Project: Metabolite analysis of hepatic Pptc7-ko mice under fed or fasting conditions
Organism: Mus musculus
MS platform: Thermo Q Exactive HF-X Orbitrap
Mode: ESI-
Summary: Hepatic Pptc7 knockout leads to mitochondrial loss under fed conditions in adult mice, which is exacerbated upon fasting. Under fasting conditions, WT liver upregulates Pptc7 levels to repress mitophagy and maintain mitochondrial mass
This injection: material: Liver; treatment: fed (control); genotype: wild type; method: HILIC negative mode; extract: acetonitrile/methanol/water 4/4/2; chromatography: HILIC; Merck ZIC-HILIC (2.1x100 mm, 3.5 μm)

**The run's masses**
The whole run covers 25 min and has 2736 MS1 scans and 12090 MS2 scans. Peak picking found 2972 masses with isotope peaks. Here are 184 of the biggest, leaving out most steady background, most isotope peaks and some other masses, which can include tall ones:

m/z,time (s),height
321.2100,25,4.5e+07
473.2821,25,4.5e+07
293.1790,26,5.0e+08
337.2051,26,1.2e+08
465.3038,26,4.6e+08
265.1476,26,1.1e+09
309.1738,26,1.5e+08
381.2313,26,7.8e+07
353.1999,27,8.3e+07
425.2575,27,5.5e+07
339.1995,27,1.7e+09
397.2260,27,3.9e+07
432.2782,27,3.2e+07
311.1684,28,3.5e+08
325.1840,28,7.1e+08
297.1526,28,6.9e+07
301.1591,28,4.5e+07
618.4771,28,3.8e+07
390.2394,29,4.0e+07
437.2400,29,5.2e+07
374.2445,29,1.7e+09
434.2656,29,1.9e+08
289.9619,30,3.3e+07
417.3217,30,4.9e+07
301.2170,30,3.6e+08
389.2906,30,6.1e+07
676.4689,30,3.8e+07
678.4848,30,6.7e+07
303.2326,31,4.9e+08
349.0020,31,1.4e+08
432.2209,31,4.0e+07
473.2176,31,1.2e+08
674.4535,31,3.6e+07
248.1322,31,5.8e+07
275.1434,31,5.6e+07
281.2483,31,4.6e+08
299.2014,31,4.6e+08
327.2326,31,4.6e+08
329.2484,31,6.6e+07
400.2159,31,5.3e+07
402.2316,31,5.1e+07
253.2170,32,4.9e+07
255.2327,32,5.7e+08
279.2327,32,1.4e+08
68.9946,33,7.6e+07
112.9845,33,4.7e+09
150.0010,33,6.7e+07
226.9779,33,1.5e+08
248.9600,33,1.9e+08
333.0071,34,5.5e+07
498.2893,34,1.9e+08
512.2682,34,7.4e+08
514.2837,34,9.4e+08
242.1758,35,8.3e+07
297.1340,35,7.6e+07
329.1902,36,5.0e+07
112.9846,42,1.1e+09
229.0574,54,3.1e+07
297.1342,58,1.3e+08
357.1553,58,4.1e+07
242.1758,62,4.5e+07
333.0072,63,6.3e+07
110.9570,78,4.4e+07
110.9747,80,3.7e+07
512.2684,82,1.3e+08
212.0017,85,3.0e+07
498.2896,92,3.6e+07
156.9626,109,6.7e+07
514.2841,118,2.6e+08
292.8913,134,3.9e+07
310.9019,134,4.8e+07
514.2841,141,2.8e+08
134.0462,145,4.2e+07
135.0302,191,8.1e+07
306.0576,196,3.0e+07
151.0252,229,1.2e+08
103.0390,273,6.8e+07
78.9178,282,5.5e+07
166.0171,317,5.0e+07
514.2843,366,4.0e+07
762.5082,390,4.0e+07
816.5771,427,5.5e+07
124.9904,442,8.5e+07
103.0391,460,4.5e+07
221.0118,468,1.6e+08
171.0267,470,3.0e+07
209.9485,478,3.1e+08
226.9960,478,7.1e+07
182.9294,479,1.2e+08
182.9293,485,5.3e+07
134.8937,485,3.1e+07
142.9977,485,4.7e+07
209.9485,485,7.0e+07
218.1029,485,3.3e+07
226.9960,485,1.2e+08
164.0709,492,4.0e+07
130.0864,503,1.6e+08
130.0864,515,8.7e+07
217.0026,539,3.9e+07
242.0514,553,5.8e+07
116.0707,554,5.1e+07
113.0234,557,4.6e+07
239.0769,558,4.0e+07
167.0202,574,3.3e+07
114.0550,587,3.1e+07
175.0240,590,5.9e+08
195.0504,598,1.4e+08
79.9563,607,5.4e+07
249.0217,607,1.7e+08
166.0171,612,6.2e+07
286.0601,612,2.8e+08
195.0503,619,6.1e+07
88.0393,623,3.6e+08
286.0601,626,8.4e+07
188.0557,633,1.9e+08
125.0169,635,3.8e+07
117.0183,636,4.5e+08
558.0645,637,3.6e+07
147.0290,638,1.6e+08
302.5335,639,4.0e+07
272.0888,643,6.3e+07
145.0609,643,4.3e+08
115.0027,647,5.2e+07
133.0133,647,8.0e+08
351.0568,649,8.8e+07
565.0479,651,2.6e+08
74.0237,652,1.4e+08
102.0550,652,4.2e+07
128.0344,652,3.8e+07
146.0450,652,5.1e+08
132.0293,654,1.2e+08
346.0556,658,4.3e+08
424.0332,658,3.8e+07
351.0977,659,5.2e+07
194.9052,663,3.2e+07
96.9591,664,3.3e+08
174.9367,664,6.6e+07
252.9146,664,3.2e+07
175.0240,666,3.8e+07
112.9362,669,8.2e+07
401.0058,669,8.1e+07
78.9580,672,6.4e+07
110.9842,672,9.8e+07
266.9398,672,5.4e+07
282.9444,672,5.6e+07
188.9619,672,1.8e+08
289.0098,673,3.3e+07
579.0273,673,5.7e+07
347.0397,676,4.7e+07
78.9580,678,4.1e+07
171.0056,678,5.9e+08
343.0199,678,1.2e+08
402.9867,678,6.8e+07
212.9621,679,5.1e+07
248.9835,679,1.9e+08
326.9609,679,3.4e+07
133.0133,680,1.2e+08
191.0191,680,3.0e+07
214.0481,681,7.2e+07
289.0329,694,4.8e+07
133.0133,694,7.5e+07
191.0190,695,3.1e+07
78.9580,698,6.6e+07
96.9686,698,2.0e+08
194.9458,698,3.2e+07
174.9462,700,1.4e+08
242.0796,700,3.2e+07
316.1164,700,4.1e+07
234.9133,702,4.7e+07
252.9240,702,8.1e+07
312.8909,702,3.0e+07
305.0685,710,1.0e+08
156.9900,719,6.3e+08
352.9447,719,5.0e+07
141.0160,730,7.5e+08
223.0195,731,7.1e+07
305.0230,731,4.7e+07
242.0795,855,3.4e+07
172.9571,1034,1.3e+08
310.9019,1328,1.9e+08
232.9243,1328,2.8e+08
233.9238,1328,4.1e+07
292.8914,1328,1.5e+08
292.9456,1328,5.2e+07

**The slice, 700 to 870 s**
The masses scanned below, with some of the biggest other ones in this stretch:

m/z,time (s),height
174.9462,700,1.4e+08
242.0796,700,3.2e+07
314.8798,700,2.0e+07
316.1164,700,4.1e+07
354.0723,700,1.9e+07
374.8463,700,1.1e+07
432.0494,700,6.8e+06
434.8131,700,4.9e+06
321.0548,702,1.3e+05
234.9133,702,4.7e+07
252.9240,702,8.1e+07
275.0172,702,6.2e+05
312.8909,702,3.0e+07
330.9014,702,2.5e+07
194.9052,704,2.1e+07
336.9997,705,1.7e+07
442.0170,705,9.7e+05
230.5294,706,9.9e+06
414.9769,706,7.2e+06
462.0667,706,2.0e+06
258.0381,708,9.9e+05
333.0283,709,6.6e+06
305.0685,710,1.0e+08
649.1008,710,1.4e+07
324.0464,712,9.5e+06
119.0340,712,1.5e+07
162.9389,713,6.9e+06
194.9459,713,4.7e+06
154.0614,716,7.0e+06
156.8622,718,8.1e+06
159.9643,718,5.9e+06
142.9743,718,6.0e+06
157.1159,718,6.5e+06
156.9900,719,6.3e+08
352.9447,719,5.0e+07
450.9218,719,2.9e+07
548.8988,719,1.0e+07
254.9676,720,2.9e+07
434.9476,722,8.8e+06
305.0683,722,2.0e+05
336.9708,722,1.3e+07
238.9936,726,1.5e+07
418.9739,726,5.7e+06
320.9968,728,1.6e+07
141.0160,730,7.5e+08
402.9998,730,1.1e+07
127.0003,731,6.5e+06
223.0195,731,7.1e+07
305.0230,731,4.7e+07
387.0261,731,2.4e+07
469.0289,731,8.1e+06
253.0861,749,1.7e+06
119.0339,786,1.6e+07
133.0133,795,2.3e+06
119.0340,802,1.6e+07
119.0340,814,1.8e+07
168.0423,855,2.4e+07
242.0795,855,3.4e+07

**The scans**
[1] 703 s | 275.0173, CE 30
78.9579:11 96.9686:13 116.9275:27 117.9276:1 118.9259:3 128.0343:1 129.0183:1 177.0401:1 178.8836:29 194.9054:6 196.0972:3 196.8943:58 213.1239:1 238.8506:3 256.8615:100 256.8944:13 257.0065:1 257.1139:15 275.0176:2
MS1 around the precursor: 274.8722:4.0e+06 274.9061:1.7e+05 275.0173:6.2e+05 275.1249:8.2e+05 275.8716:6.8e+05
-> Composition C6H12O10P-; not identified further. Some main peaks are unassigned, so the spectrum may be mixed. The spectrum may be mixed.

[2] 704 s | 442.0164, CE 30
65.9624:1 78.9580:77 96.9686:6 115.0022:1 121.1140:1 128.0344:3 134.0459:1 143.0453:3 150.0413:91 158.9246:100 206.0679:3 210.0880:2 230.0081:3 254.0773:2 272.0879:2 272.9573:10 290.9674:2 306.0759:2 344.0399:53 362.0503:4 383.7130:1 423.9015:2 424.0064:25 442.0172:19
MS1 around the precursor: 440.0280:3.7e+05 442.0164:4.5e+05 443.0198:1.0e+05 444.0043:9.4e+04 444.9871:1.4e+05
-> C10H15N5O11P2, seen as [M-H]-. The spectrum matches Guanosine diphosphate, Nc1nc(=O)c2ncn(C3OC(COP(=O)(O)OP(=O)(O)O)C(O)C3O)c2[nH]1 (MSI level 2). Belongs to Purine nucleotides.
Assigned peaks:
- 78.9580 O3P- metaphosphate
- 96.9686 H2O4P- dihydrogen phosphate
- 150.0413 C5H4N5O-
- 290.9674 C6H5N4O6P2-
- 362.0503 C10H13N5O8P- (HPO3 lost)
- 442.0172 C10H14N5O11P2- precursor

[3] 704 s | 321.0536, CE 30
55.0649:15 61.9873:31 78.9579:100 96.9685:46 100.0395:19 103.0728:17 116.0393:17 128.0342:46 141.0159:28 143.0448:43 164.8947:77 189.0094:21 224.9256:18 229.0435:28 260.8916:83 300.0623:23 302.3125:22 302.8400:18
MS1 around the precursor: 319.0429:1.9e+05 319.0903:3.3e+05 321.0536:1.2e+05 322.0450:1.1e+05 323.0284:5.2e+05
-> Precursor loses C5H8O4 to 189.0094.

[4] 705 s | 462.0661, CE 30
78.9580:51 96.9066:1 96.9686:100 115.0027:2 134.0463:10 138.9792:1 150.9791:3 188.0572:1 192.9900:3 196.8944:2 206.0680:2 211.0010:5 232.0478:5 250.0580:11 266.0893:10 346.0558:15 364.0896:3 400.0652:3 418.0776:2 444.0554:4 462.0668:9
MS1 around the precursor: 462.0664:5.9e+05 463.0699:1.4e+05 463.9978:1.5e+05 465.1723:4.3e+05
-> [M-H]- of C14H18N5O11P: N(6)-(1,2-dicarboxyethyl)-AMP, O=C(O)CC(Nc1ncnc2c1ncn2C1OC(COP(=O)(O)O)C(O)C1O)C(=O)O. (p = 0.93).
Possible structures for C14H18N5O11P [M-H]- (probability):
- 0.93 N(6)-(1,2-dicarboxyethyl)-AMP, O=C(O)CC(Nc1ncnc2c1ncn2C1OC(COP(=O)(O)O)C(O)C1O)C(=O)O
- 0.07 other
Assigned peaks:
- 78.9580 O3P- metaphosphate
- 96.9686 H2O4P- dihydrogen phosphate
- 134.0463 C5H4N5- deprotonated adenine
- 232.0478 C7H11N3O4P-
- 250.0580 C7H13N3O5P-
- 346.0558 C12H15N2O8P-•
- 462.0668 C14H17N5O11P- precursor

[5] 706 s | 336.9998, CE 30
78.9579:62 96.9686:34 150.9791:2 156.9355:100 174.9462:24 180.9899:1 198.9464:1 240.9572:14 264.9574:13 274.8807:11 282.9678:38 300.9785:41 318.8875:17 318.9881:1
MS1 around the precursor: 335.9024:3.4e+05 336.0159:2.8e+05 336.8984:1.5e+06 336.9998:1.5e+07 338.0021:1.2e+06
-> Reads as inorganic or metal-containing ion. (p = 0.80)

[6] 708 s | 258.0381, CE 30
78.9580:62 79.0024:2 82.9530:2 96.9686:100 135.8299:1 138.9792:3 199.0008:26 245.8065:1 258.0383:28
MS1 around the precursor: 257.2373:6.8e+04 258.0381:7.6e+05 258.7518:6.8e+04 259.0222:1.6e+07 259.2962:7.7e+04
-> Ion C6H13NO8P-, likely [M-H]- of C6H14NO8P; structure open. (p = 1.00).
Possible structures for C6H14NO8P [M-H]- (probability):
- 0.28 Glucosamine 6-phosphate, NC1C(O)OC(COP(=O)(O)O)C(O)C1O
- 0.10 NC(C=O)C(O)C(O)C(O)COP(=O)(O)O
- 0.05 NC1OC(COP(=O)(O)O)C(O)C(O)C1O
- 0.57 other
Assigned peaks:
- 78.9580 O3P-
- 96.9686 H2O4P-
- 199.0008 C4H8O7P- (C2H5NO lost)
- 258.0383 C6H13NO8P- precursor

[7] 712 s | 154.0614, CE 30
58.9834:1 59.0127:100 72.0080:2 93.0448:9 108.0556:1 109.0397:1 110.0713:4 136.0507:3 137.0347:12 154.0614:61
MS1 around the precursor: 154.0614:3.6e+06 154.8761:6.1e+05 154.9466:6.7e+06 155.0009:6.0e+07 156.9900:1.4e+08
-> [M-H]- of C6H9N3O2: histidine, NC(Cc1c[nH]cn1)C(=O)O. (p = 0.95). Likely class: Carboxylic acids and derivatives.
Possible structures for C6H9N3O2 [M-H]- (probability):
- 0.95 histidine, NC(Cc1c[nH]cn1)C(=O)O
- 0.05 other
Assigned peaks:
- 59.0127 C2H3O2- acetate or sugar cross-ring ion
- 93.0448 C5H5N2- (CH3NO2 lost)
- 137.0347 C6H5N2O2- (NH3 lost)
- 154.0614 C6H8N3O2- precursor

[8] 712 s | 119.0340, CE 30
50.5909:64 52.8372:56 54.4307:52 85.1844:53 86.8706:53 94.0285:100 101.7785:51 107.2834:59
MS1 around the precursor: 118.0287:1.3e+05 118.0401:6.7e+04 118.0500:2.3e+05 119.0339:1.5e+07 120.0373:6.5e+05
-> Best ion formula, uncertain: C4H7O4-. Another ion of the same compound would help confirm this. Some main peaks are unassigned, so the spectrum may be mixed.

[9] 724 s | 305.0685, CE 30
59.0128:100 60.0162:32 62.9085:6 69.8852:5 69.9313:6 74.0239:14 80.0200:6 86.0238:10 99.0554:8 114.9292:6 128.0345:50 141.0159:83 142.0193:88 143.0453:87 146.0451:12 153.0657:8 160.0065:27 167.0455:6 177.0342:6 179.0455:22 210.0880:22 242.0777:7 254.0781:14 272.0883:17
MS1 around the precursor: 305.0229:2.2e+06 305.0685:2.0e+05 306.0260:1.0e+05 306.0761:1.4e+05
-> No annotation. The spectrum may be mixed.

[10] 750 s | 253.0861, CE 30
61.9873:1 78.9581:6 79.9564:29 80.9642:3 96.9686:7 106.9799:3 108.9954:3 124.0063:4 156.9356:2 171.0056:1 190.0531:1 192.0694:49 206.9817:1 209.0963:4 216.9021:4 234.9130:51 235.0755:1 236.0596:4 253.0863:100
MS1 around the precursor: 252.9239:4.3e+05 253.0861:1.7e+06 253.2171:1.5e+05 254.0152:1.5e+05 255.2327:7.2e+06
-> Ion C8H17N2O5S-, likely [M-H]- of C8H18N2O5S; structure open. (p = 0.98). Likely class: Carboxylic acids and derivatives.
Possible structures for C8H18N2O5S [M-H]- (probability):
- 0.20 NC(CCCCNCCS(=O)(=O)O)C(=O)O (in silico)
- 0.03 NCCCCC(NCCS(=O)(=O)O)C(=O)O (in silico)
- 0.77 other
Assigned peaks:
- 80.9642 HO3S-
- 106.9799 C2H3O3S-
- 108.9954 C2H5O3S-
- 124.0063 C2H6NO3S-
- 192.0694 C7H14NO3S- (CH3NO2 lost)
- 253.0863 C8H17N2O5S- precursor

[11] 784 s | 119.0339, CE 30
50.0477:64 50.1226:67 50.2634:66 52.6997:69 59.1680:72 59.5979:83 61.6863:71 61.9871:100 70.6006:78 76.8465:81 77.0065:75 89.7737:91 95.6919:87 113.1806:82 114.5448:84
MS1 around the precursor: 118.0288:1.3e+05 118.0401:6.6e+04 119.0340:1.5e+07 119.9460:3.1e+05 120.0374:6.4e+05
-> Best ion formula, uncertain: C4H7O4-. Another ion of the same compound would help confirm this. Some main peaks are unassigned, so the spectrum may be mixed.

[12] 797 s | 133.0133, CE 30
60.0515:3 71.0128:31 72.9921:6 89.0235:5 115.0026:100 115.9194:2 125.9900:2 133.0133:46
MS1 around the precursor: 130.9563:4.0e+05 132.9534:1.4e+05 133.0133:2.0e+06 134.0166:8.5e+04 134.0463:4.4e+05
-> Composition C4H5O5-; not identified further. (p = 1.00). Likely class: Hydroxy acids and derivatives.
Assigned peaks:
- 71.0128 C3H3O2- (CH2O3 lost)
- 72.9921 C2HO3- (C2H4O2 lost)
- 89.0235 C3H5O3- (CO2 lost)
- 115.0026 C4H3O4- (H2O lost)
- 133.0133 C4H5O5- precursor

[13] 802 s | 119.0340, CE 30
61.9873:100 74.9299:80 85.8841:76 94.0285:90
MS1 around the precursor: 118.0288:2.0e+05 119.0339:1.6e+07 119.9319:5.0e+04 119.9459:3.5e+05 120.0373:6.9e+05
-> Best ion formula, uncertain: C4H7O4-. Another ion of the same compound would help confirm this. Some main peaks are unassigned, so the spectrum may be mixed.

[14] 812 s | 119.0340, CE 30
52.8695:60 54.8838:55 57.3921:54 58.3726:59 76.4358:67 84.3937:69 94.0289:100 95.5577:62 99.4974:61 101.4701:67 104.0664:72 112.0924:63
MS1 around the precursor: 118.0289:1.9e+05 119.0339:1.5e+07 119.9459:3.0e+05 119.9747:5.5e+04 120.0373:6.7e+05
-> Best ion formula, uncertain: C4H7O4-. Another ion of the same compound would help confirm this. Some main peaks are unassigned, so the spectrum may be mixed.

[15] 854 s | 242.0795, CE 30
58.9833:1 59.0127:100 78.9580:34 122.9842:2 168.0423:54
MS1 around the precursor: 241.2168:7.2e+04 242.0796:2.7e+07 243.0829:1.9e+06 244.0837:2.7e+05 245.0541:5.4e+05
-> Composition C7H17NO6P-; not identified further. (p = 0.95).
Assigned peaks:
- 59.0127 C2H3O2-
- 78.9580 O3P-
- 168.0423 C4H11NO4P- (C3H6O2 lost)

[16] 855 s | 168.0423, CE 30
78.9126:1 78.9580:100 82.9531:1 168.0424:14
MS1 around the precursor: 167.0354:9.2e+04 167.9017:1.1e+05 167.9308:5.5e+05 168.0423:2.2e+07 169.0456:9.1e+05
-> Appears at about the same time as scan 15, whose fragments include this mass, so it may be a piece broken off in the ion source. Without that clue: Ion C4H11NO4P-, likely [M-H]- of C4H12NO4P; structure open. (p = 0.98). Likely class: Organic phosphoric acids and derivatives.
Possible structures for C4H12NO4P [M-H]- (probability):
- 0.41 Demanyl phosphate, CN(C)CCOP(=O)(O)O
- 0.04 (2-amino-2-methylpropyl) dihydrogen phosphate, CC(C)(N)COP(=O)(O)O
- 0.55 other
Assigned peaks:
- 78.9580 O3P- (C4H11NO lost)
- 168.0424 C4H11NO4P- precursor

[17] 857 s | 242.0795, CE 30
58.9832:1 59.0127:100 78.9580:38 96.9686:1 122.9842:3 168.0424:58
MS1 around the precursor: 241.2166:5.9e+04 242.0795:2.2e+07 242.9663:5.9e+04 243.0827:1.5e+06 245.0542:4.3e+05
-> Composition C7H17NO6P-; not identified further. (p = 0.95).
Assigned peaks:
- 59.0127 C2H3O2-
- 78.9580 O3P-
- 168.0424 C4H11NO4P- (C3H6O2 lost)

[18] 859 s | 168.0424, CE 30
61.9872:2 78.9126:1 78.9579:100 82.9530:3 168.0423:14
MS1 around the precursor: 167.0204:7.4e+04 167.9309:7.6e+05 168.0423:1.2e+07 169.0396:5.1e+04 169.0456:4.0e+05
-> Elutes with scan 15, which has this ion among its fragments, so it may be a piece broken off in the ion source. From this scan alone: Ion C4H11NO4P-, likely [M-H]- of C4H12NO4P; structure open. (p = 0.98). Likely class: Organic phosphoric acids and derivatives.
Possible structures for C4H12NO4P [M-H]- (probability):
- 0.41 Demanyl phosphate, CN(C)CCOP(=O)(O)O
- 0.04 (2-amino-2-methylpropyl) dihydrogen phosphate, CC(C)(N)COP(=O)(O)O
- 0.55 other
Assigned peaks:
- 78.9579 O3P- (C4H11NO lost)
- 168.0423 C4H11NO4P- precursor

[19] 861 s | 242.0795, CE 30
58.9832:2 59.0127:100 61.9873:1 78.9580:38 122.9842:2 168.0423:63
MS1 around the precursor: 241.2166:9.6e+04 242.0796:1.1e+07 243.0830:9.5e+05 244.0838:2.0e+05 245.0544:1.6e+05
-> Composition C7H17NO6P-; not identified further. (p = 0.95).
Assigned peaks:
- 59.0127 C2H3O2-
- 78.9580 O3P-
- 168.0423 C4H11NO4P- (C3H6O2 lost)

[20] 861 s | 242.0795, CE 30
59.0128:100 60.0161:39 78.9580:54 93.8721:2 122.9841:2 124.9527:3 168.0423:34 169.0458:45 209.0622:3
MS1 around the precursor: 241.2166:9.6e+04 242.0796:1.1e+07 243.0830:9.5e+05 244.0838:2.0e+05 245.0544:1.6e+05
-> Composition C7H17NO6P-; not identified further. This scan alone may not settle the call. (p = 0.93).
Assigned peaks:
- 59.0128 C2H3O2-
- 78.9580 O3P-
- 168.0423 C4H11NO4P- (C3H6O2 lost)

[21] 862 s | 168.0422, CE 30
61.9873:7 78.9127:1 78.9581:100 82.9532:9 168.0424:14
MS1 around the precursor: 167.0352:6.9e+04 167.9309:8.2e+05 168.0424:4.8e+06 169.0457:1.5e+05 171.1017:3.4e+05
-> Appears at about the same time as scan 15, whose fragments include this mass, so it may be a piece broken off in the ion source. Going by this scan only: Ion C4H11NO4P-, likely [M-H]- of C4H12NO4P; structure open. (p = 0.98). Likely class: Organic phosphoric acids and derivatives.
Possible structures for C4H12NO4P [M-H]- (probability):
- 0.41 Demanyl phosphate, CN(C)CCOP(=O)(O)O
- 0.04 (2-amino-2-methylpropyl) dihydrogen phosphate, CC(C)(N)COP(=O)(O)O
- 0.55 other
Assigned peaks:
- 78.9581 O3P- (C4H11NO lost)
- 168.0424 C4H11NO4P- precursor

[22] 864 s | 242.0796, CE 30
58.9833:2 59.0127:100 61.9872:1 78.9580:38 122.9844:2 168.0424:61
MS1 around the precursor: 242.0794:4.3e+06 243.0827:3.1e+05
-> Composition C7H17NO6P-; not identified further. (p = 0.95).
Assigned peaks:
- 59.0127 C2H3O2-
- 78.9580 O3P-
- 168.0424 C4H11NO4P- (C3H6O2 lost)

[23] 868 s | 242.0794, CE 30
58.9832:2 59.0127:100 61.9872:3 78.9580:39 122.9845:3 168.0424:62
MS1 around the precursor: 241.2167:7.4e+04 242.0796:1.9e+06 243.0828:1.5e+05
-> Composition C7H17NO6P-; not identified further. (p = 0.95).
Assigned peaks:
- 59.0127 C2H3O2-
- 78.9580 O3P-
- 168.0424 C4H11NO4P- (C3H6O2 lost)

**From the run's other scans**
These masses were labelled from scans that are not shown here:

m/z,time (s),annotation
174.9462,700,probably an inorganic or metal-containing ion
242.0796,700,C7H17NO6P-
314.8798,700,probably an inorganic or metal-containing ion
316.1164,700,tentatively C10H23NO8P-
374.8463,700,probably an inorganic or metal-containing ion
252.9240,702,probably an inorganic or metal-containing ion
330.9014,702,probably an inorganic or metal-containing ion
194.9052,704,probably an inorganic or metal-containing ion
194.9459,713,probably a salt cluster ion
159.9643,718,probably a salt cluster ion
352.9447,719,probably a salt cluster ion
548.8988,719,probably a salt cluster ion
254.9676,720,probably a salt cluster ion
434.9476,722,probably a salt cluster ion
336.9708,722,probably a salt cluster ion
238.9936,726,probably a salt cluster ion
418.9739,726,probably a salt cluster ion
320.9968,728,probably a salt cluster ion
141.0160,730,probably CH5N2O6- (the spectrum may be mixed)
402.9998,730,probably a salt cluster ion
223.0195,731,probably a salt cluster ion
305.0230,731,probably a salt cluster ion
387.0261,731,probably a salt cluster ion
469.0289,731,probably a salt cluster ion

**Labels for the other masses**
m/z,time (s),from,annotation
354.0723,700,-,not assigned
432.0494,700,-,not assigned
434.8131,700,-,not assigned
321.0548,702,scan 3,not assigned
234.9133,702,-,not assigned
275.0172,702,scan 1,probably C6H12O10P- (the spectrum may be mixed)
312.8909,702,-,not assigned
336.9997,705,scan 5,probably an inorganic or metal-containing ion
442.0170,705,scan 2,"putatively Guanosine diphosphate, C10H15N5O11P2 [M-H]-"
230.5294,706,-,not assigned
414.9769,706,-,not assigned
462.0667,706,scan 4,"N(6)-(1,2-dicarboxyethyl)-AMP, C14H18N5O11P [M-H]-"
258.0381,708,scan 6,probably C6H14NO8P [M-H]-
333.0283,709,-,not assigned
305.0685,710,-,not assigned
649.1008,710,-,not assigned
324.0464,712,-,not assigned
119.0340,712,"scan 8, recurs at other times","tentatively C4H7O4- (the spectrum may be mixed) (perhaps background, or a peak's tail)"
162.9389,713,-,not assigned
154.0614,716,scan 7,"histidine, C6H9N3O2 [M-H]-"
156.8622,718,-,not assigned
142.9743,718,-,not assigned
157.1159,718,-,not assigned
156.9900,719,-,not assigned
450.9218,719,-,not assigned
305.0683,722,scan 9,not assigned
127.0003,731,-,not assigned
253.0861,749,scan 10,probably C8H18N2O5S [M-H]-
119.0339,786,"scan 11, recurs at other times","tentatively C4H7O4- (the spectrum may be mixed) (perhaps background, or a peak's tail)"
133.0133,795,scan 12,C4H5O5-
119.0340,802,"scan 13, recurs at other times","tentatively C4H7O4- (the spectrum may be mixed) (perhaps background, or a peak's tail)"
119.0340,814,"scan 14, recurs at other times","tentatively C4H7O4- (the spectrum may be mixed) (perhaps background, or a peak's tail)"
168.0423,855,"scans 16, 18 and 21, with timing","C4H11NO4P-, probably an in-source fragment of the molecule that gives 242.0795 (C7H17NO6P-)"
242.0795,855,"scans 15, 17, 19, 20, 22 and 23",C7H17NO6P-